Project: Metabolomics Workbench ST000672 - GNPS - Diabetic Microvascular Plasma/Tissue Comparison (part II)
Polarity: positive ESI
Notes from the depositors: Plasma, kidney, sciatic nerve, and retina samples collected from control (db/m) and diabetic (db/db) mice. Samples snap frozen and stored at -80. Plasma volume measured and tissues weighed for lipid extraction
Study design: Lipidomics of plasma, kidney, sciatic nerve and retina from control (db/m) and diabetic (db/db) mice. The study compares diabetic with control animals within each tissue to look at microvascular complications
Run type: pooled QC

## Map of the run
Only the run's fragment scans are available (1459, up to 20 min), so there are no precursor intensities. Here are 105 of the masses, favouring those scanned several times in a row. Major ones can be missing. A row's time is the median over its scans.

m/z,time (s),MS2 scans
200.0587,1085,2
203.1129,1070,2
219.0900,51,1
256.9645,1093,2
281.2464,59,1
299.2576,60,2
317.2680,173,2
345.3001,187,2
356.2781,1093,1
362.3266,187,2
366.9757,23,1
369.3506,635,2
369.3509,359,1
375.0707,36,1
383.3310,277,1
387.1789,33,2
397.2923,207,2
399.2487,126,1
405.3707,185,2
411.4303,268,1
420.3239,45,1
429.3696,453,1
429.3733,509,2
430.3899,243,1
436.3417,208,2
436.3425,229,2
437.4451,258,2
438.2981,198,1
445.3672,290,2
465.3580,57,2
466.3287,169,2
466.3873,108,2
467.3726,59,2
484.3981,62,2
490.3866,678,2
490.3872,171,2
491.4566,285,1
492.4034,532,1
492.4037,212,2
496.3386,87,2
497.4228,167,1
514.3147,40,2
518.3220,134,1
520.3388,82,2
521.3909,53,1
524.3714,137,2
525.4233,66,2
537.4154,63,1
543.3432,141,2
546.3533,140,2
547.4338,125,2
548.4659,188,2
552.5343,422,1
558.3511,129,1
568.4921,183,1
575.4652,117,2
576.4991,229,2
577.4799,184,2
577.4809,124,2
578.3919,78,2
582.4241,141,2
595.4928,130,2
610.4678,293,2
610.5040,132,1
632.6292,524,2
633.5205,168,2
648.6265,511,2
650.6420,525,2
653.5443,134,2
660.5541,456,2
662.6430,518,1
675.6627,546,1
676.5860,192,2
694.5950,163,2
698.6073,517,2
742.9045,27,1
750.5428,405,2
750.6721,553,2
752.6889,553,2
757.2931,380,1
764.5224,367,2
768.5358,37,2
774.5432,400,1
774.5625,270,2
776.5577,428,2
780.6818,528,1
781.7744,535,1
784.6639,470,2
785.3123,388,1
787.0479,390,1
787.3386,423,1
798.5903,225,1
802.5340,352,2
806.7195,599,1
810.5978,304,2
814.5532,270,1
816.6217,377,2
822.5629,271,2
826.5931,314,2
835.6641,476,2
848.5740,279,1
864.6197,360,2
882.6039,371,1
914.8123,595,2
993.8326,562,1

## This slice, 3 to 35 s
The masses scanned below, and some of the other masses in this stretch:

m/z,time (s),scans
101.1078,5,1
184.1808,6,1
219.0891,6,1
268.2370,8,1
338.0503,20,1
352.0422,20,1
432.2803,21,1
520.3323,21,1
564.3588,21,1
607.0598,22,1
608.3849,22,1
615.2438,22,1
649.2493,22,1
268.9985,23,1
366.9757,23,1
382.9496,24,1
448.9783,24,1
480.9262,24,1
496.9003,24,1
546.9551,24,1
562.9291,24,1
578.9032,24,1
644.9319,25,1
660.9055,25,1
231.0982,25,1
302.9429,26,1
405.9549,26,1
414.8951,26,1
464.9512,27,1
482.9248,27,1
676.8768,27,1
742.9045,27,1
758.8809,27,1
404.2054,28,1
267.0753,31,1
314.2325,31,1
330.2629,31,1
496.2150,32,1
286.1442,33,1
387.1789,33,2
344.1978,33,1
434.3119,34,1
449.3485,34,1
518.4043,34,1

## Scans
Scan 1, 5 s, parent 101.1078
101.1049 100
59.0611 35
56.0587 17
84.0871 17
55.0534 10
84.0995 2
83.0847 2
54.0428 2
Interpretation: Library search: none. Formula: undetermined. Losses from the precursor: C3H6 to 59.0611. By mass alone: 59.0611 C2H7N2+, 55.0534 C4H7+.

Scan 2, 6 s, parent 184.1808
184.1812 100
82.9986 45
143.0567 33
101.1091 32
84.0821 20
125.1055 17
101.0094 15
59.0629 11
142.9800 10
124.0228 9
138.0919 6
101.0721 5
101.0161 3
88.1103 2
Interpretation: Ion formula probably C10H22N3+. This ion alone may not settle the call.

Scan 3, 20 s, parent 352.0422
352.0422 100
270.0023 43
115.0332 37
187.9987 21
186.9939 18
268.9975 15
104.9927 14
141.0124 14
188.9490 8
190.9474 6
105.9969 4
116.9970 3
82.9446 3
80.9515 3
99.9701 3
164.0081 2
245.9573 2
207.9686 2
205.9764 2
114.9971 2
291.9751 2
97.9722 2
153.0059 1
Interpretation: Likely Meloxicam, Cc1cnc(NC(=O)C2=C(O)c3ccccc3S(=O)(=O)N2C)s1 (C14H13N3O4S2, [M+H]+). Confidence 0.83. Likely class: Benzothiazines.
Chance of each structure for C14H13N3O4S2 [M+H]+: Meloxicam, Cc1cnc(NC(=O)C2=C(O)c3ccccc3S(=O)(=O)N2C)s1, p=83%; none of these, p=17%
Fragment ions: 352.0422 = C14H14N3O4S2+ (precursor); 190.9474 = C5H3O4S2+ (C9H11N3 lost); 186.9939 = C6H5NO4S+•; 141.0124 = C5H5N2OS+ (*C(=O)Nc1ncc(C)s1); 115.0332 = C4H7N2S+ (*Nc1ncc(C)s1); 114.9971 = C3H3N2OS+

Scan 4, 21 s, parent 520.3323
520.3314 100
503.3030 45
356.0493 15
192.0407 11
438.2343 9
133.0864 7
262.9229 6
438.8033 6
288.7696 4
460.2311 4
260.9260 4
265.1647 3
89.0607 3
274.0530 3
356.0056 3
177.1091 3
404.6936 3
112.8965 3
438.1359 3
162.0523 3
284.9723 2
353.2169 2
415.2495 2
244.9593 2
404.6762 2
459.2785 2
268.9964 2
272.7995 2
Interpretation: Ion formula probably C22H50NO12+. This scan alone may not settle the call.

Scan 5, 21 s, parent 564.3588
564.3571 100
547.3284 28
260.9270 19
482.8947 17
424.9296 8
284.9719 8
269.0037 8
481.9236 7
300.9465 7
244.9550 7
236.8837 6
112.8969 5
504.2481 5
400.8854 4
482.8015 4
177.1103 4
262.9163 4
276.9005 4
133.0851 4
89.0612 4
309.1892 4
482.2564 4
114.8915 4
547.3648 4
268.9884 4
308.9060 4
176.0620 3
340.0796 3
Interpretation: Ion formula probably C24H54NO13+. This scan alone may not settle the call.

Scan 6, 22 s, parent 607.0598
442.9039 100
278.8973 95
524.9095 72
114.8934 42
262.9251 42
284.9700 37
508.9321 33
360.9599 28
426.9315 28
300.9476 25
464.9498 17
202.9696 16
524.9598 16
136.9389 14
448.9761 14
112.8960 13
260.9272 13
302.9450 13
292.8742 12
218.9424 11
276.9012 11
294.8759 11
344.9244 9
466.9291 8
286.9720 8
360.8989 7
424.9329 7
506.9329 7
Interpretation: Likely inorganic or metal-containing ion. Confidence 0.80.

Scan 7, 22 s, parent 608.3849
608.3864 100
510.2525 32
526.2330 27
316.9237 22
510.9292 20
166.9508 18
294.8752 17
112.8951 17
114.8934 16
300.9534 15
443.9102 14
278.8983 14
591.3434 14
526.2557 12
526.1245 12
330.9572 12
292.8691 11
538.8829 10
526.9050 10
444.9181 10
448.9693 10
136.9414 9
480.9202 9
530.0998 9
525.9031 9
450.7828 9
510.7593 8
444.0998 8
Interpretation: Ion formula probably C26H58NO14+. This scan alone may not settle the call.

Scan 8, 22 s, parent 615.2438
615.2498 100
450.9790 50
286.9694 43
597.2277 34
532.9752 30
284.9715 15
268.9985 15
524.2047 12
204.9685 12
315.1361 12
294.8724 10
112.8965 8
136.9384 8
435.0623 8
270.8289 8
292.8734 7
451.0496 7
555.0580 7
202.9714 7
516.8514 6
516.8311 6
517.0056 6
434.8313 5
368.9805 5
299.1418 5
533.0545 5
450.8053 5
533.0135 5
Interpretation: Ion formula C33H35N4O8+; adduct and structure open. This scan alone may not settle the call.

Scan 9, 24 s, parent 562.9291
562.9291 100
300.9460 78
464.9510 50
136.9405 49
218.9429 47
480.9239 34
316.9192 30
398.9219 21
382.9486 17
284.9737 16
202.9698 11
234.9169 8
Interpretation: Likely inorganic or metal-containing ion. Confidence 0.80.

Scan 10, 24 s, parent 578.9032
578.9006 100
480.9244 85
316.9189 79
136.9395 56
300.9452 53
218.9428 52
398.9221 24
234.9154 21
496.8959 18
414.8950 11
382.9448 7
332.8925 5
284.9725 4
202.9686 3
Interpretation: Likely inorganic or metal-containing ion. Confidence 0.80.

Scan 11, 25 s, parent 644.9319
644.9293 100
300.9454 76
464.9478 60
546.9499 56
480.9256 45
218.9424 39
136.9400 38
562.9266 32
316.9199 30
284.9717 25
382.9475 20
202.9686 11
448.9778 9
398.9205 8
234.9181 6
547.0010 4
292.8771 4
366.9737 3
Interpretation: Likely inorganic or metal-containing ion. Confidence 0.80.

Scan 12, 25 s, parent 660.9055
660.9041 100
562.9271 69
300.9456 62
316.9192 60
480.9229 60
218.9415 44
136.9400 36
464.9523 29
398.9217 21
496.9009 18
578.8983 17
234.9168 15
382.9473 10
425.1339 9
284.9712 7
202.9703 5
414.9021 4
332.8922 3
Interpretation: Likely inorganic or metal-containing ion. Confidence 0.80.

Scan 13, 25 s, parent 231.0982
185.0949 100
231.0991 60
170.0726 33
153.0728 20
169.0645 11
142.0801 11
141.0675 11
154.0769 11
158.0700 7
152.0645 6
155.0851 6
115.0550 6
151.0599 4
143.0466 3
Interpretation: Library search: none. Ranked ion formulas (unconfirmed): C12H16NaO3+ 0.09. Losses from the precursor: CH2O2 to 185.0949.

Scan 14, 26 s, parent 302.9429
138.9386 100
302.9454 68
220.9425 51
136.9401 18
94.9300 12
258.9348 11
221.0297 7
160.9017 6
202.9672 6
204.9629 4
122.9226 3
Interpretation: Likely inorganic or metal-containing ion. Confidence 0.80.

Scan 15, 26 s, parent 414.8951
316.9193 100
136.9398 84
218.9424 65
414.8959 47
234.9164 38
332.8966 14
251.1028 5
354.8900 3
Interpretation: Likely inorganic or metal-containing ion. Confidence 0.80.

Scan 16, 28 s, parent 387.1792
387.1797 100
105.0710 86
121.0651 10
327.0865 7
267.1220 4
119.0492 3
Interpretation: C22H27O6+; most likely C22H26O6 as [M+H]+. No structure assigned. Confidence 0.89.
Chance of each structure for C22H26O6 [M+H]+: Cc1ccc(C2OC3COC(c4ccc(C)cc4)OC3C(C(O)CO)O2)cc1, p=51%; Cc1ccc(C2OCC(C3OC(c4ccc(C)cc4)OC3C(O)CO)O2)cc1, p=5%; Cc1ccc(C2OCC(C(O)C(O)C3COC(c4ccc(C)cc4)O3)O2)cc1, p=4%; none of these, p=40%
Fragment ions: 387.1797 = C22H27O6+ (precursor); 267.1220 = C14H19O5+ (C8H8O lost); 121.0651 = C8H9O+; 105.0710 = C8H9+

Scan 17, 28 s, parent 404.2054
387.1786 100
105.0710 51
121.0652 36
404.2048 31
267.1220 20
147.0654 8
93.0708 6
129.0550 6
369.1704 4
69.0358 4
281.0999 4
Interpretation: C22H30NO6+; most likely C22H26O6 as [M+NH4]+. No structure assigned. Confidence 0.99.
Chance of each structure for C22H26O6 [M+NH4]+: Cc1ccc(C2OC3COC(c4ccc(C)cc4)OC3C(C(O)CO)O2)cc1, p=47%; Cc1cccc(C2OC3COC(c4cccc(C)c4)OC3C(C(O)CO)O2)c1, p=6%; Cc1ccccc1C1OC2COC(c3ccccc3C)OC2C(C(O)CO)O1, p=5%; Cc1ccc(C2OCC(C3OC(c4ccc(C)cc4)OC3C(O)CO)O2)cc1, p=4%; none of these, p=38%
Fragment ions: 404.2048 = C22H30NO6+ (precursor); 387.1786 = C22H27O6+ (NH3 lost); 369.1704 = C22H25O5+ (H2O + NH3 lost); 267.1220 = C14H19O5+ (C8H11NO lost); 147.0654 = C6H11O4+; 129.0550 = C6H9O3+; 121.0652 = C8H9O+; 105.0710 = C8H9+; 93.0708 = C7H9+

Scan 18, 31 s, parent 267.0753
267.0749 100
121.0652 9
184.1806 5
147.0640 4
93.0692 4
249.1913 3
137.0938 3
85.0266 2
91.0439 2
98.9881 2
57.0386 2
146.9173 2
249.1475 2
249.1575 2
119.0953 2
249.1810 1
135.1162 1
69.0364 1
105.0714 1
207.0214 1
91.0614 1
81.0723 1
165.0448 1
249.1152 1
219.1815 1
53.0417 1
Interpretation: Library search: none. Formula: undetermined. Losses from the precursor: C6H8O6 to 91.0439.

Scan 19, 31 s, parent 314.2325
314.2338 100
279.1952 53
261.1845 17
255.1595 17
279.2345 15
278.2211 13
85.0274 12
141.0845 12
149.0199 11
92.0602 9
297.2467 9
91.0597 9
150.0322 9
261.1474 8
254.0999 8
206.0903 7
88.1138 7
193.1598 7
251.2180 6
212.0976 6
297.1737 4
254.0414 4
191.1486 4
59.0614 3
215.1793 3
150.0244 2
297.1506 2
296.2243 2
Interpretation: Ion formula probably C17H32NO4+.

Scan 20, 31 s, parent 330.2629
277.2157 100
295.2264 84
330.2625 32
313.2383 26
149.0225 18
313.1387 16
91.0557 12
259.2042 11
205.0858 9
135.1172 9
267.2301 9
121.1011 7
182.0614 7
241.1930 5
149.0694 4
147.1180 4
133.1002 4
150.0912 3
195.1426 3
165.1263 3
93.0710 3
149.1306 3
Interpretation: Ion formula probably C18H36NO4+. This ion alone may not settle the call. Confidence 0.80.
Fragment ions: 330.2625 = C18H36NO4+ (precursor); 313.2383 = C18H33O4+ (NH3 lost); 295.2264 = C18H31O3+ (H2O + NH3 lost); 277.2157 = C18H29O2+ (2 H2O + NH3 lost); 147.1180 = C11H15+; 135.1172 = C10H15+; 121.1011 = C9H13+

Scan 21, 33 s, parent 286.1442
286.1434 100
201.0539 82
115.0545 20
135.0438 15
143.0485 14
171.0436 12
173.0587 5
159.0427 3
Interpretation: Piperine, C17H19NO3, [M+H]+, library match (level 2). SMILES O=C(C=CC=Cc1ccc2c(c1)OCO2)N1CCCCC1 No standard was run, so an isomer is possible. Compound class: Alkaloids and derivatives.
Fragment ions: 286.1434 = C17H20NO3+ (precursor); 201.0539 = C12H9O3+ (*C(=O)C=CC=Cc1ccc2c(c1)OCO2); 171.0436 = C11H7O2+ (C6H13NO lost); 143.0485 = C10H7O+ (C7H13NO2 lost); 135.0438 = C8H7O2+ (C9H13NO lost); 115.0545 = C9H7+ (C8H13NO3 lost)

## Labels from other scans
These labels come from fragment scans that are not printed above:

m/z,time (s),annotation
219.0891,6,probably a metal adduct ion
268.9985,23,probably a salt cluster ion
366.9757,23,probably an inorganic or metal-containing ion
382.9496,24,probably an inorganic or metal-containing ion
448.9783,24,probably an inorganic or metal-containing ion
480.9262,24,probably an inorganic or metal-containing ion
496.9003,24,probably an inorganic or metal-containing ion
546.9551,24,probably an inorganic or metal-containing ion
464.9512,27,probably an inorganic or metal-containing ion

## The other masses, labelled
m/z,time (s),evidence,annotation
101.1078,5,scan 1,not assigned
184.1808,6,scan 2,tentatively C10H22N3+
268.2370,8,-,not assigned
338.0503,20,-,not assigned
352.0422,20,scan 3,"likely Meloxicam, C14H13N3O4S2 [M+H]+"
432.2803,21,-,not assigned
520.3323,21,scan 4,tentatively C22H50NO12+
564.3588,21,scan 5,tentatively C24H54NO13+
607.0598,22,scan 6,probably an inorganic or metal-containing ion
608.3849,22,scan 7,tentatively C26H58NO14+
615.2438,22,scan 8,probably C33H35N4O8+
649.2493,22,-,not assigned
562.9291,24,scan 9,probably an inorganic or metal-containing ion
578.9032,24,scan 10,probably an inorganic or metal-containing ion
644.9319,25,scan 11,probably an inorganic or metal-containing ion
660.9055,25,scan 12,probably an inorganic or metal-containing ion
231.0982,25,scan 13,not assigned
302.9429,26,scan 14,probably an inorganic or metal-containing ion
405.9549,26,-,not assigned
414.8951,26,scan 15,probably an inorganic or metal-containing ion
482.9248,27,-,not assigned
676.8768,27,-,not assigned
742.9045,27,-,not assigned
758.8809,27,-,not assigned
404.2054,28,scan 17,probably C22H26O6 [M+NH4]+
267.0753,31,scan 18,not assigned
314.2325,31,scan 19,tentatively C17H32NO4+
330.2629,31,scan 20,tentatively C18H36NO4+
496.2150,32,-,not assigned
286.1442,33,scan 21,"putatively Piperine, C17H19NO3 [M+H]+"
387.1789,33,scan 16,probably C22H26O6 [M+H]+
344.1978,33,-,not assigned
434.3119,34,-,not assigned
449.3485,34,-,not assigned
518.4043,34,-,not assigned